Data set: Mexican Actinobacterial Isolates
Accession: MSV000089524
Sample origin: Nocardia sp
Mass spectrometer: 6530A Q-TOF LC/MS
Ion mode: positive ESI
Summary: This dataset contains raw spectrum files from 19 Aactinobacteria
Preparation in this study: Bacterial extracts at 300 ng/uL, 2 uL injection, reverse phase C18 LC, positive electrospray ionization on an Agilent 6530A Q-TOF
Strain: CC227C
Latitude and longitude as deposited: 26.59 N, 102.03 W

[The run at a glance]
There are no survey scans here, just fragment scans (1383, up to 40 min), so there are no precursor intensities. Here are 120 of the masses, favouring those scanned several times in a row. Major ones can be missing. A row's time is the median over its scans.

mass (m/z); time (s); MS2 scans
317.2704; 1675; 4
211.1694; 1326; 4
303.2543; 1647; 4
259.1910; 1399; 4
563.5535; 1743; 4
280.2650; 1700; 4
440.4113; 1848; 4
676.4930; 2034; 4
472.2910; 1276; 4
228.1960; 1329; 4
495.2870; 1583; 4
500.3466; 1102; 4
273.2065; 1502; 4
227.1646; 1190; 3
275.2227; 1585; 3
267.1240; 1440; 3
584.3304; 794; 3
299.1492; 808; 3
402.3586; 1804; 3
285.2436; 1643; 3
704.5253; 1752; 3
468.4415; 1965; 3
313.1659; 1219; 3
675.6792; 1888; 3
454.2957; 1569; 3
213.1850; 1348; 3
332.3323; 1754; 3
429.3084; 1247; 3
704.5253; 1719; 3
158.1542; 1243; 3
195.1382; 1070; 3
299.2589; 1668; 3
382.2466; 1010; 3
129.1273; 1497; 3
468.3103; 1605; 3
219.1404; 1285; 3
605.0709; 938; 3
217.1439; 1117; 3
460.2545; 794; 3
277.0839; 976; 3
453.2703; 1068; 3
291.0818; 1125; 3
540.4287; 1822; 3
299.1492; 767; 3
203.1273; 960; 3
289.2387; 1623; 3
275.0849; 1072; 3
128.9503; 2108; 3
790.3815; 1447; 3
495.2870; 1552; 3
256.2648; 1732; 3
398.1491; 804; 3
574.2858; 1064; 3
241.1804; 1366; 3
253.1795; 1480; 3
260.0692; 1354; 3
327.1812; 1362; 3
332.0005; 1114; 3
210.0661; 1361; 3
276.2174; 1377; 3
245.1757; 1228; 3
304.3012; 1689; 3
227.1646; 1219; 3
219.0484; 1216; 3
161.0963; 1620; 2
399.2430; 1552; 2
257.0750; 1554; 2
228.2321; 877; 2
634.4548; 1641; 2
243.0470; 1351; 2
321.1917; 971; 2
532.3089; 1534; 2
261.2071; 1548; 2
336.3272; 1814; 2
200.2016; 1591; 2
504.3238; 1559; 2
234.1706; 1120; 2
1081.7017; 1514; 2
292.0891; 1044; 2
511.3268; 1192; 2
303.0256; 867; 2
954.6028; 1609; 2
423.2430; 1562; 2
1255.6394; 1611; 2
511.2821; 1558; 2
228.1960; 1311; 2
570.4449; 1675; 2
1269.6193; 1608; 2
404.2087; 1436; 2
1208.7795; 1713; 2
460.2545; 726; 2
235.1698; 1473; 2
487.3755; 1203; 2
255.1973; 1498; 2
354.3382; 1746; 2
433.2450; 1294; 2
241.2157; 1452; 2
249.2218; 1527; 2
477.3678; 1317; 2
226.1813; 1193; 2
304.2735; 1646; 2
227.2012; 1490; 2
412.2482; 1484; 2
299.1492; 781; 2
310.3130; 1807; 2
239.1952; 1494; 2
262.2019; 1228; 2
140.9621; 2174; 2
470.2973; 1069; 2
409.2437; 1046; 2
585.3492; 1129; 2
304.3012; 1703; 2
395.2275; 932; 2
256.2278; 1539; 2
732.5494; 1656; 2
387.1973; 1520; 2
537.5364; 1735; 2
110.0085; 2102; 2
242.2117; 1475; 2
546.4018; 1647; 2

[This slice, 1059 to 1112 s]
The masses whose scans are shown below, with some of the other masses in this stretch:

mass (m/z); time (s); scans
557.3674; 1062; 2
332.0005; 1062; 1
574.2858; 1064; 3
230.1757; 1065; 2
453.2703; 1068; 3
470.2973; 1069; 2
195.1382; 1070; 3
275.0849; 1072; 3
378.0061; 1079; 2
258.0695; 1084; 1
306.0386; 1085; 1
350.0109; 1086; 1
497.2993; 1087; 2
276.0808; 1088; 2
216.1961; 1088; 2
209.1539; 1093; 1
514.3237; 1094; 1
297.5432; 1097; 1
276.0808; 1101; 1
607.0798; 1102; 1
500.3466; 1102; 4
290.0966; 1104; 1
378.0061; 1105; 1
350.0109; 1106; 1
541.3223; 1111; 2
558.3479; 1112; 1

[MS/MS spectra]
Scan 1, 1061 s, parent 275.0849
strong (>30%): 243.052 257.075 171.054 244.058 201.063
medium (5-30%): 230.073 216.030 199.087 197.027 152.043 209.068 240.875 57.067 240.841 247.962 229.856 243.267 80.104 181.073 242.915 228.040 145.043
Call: Losses from the precursor: H2O to 257.075. Ranked ion formulas (unconfirmed): C10H15N2O7+ 0.09. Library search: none.

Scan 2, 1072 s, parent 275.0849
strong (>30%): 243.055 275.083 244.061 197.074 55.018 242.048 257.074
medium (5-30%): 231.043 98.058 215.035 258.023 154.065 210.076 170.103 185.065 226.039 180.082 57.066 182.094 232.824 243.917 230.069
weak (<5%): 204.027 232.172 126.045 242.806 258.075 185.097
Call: Losses from the precursor: H2O to 257.074. By mass alone: 55.018 C3H3O+. Formula: undetermined. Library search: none.

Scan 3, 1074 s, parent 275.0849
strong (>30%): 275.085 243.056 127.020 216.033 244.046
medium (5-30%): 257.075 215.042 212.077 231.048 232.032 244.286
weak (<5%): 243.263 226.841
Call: Losses from the precursor: H2O to 257.075, CH4O to 243.056. Ranked ion formulas (unconfirmed): C14H15N2O2S+ 0.60. The first would be C14H14N2O2S as [M+H]+. If C14H15N2O2S+: assigned product ions: 257.075 C14H13N2OS+, 243.056 C13H11N2OS+, 231.048 C13H11O2S+, 127.020 C6H7OS+. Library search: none.

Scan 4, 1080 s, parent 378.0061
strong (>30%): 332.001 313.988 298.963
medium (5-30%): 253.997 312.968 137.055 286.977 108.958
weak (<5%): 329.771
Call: Losses from the precursor: CH2O2 to 332.001, CH2O2 + H2O to 313.988. Ranked ion formulas (unconfirmed): C11H12N3O8S2+ 0.50. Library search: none.

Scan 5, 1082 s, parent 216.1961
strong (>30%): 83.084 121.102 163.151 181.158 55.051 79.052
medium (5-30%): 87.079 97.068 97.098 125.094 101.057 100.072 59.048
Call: The ion is C12H26NO2+.
Annotated peaks: 59.048 C3H7O+; 79.052 C6H7+; 83.084 C6H11+; 87.079 C5H11O+; 121.102 C9H13+; 181.158 C12H21O+

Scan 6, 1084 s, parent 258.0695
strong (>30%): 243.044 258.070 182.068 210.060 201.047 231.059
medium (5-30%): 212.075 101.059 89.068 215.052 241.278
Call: Tentative composition C13H12N3OS+. Another ion of the same compound would help confirm this.
Annotated peaks: 201.047 C11H9N2S+; 231.059 C12H11N2OS+; 258.070 C13H12N3OS+ (precursor)

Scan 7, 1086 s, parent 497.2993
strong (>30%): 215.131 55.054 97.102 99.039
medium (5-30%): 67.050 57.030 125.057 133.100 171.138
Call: Tentative composition C23H45O11+. This scan alone may not settle the call. Much of the strong signal is not assigned to this ion.

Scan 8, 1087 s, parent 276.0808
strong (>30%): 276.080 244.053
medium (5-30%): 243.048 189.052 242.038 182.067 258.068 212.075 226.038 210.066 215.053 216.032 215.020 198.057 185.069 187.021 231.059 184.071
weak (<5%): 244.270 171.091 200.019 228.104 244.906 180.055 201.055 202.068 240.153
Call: Tentatively Collismycin A, COc1cc(-c2ccccn2)nc(C=NO)c1SC (C13H13N3O2S, [M+H]+).
Possible structures for C13H13N3O2S [M+H]+ (probability): Collismycin A, COc1cc(-c2ccccn2)nc(C=NO)c1SC 50%; CSc1c(O)cc(-c2cccc(C)n2)nc1C=NO (in silico) 4%; other 46%
Annotated peaks: 171.091 C11H11N2+; 180.055 C11H6N3+; 185.069 C11H9N2O+; 187.021 C11H7OS+; 198.057 C9H12NO2S+; 202.068 C12H12NS+; 210.066 C12H8N3O+; 231.059 C12H11N2OS+; 242.038 C12H8N3OS+; 244.053 C12H10N3OS+; 258.068 C13H12N3OS+; 276.080 C13H14N3O2S+ (precursor)

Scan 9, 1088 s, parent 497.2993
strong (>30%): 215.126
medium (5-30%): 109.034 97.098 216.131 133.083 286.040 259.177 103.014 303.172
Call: Tentative composition C23H45O11+. This scan alone may not settle the call.
Annotated peaks: 215.126 C11H19O4+

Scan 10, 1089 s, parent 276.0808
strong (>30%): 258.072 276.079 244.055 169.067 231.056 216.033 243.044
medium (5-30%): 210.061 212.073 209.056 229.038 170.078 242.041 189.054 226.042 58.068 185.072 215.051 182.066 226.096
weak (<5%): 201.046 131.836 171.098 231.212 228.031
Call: C13H13N3O2S, [M+H]+: Collismycin A or an isomer (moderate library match). COc1cc(-c2ccccn2)nc(C=NO)c1SC.
Annotated peaks: 231.056 C12H11N2OS+; 244.055 C12H10N3OS+; 258.072 C13H12N3OS+; 276.079 C13H14N3O2S+ (precursor)

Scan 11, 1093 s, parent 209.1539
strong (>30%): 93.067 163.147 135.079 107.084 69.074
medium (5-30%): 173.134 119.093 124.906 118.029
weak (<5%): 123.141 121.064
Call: The ion is C13H21O2+. Much of the strong signal is not assigned to this ion.

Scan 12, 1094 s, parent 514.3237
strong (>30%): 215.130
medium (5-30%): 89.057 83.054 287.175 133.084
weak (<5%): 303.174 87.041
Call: Tentative composition C23H48NO11+. This scan alone may not settle the call.
Annotated peaks: 133.084 C6H13O3+

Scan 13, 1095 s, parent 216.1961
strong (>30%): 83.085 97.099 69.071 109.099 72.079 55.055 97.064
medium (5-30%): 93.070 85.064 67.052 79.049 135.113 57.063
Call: Ion C12H26NO2+, likely [M+H]+ of C12H25NO2; structure open.
Annotated peaks: 55.055 C4H7+; 69.071 C5H9+; 72.079 C4H10N+; 83.085 C6H11+; 85.064 C5H9O+; 93.070 C7H9+; 97.064 C6H9O+; 109.099 C8H13+

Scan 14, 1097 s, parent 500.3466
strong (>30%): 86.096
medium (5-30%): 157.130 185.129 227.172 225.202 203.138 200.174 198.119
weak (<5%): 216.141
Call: The ion is C24H46N5O6+.
Annotated peaks: 86.096 C5H12N+; 185.129 C9H17N2O2+; 200.174 C10H22N3O+; 203.138 C9H19N2O3+

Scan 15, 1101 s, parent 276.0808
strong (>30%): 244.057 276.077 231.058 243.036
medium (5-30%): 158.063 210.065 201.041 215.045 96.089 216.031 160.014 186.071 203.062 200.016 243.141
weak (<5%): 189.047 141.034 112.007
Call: Tentative composition C13H14N3O2S+.

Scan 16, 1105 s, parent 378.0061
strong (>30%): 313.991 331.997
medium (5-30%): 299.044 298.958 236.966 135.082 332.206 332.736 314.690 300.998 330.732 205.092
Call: Losses from the precursor: CH2O2 to 331.997, CH2O2 + H2O to 313.991. Formula: undetermined. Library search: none.

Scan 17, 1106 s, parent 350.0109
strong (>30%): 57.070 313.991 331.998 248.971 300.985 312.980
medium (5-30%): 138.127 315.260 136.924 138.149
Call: Losses from the precursor: H2O to 331.998, 2 H2O to 313.991. By mass alone: 57.070 C4H9+. Ranked ion formulas (unconfirmed): C12H9NNaO10+ 0.67; C7H13NO13P+ 0.17. The first would be C12H9NO10 as [M+Na]+. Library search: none.

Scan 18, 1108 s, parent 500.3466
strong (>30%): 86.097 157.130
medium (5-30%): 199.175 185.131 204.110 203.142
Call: The ion is C24H46N5O6+.
Annotated peaks: 86.097 C5H12N+; 185.131 C14H17+; 203.142 C14H19O+; 204.110 C6H14N5O3+

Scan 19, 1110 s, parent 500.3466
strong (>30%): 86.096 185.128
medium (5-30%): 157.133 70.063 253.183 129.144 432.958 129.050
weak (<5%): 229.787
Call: Ion C24H46N5O6+, likely [M+H]+ of C24H45N5O6; structure open.
Annotated peaks: 70.063 C4H8N+; 86.096 C5H12N+; 157.133 C8H17N2O+; 185.128 C9H17N2O2+

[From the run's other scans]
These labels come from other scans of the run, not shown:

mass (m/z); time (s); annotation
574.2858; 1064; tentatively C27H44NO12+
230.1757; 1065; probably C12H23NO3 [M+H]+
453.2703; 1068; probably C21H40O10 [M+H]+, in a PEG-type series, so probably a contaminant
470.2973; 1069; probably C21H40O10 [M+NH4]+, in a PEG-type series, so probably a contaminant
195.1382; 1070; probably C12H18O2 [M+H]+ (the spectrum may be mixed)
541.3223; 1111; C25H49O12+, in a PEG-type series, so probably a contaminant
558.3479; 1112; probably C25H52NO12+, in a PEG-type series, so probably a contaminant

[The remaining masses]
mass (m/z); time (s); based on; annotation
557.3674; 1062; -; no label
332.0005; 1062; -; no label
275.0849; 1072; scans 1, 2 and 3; no label
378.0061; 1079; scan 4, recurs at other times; no label (perhaps background, or a peak's tail)
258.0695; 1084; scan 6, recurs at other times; tentatively C13H12N3OS+ (perhaps background, or a peak's tail)
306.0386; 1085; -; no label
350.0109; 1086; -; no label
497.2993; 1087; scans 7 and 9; tentatively C23H45O11+ (the spectrum may be mixed), in a PEG-type series, so probably a contaminant
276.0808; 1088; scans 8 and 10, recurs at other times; tentatively Collismycin A, C13H13N3O2S [M+H]+ (perhaps background, or a peak's tail)
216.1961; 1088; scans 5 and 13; probably C12H25NO2 [M+H]+
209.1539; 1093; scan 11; probably C13H21O2+ (the spectrum may be mixed)
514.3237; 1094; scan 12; tentatively C23H48NO11+, in a PEG-type series, so probably a contaminant
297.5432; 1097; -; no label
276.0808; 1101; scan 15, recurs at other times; tentatively C13H14N3O2S+ (perhaps background, or a peak's tail)
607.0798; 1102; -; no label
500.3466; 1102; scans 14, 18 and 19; probably C24H45N5O6 [M+H]+
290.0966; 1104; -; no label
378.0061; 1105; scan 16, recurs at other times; no label (perhaps background, or a peak's tail)
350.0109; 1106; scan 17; no label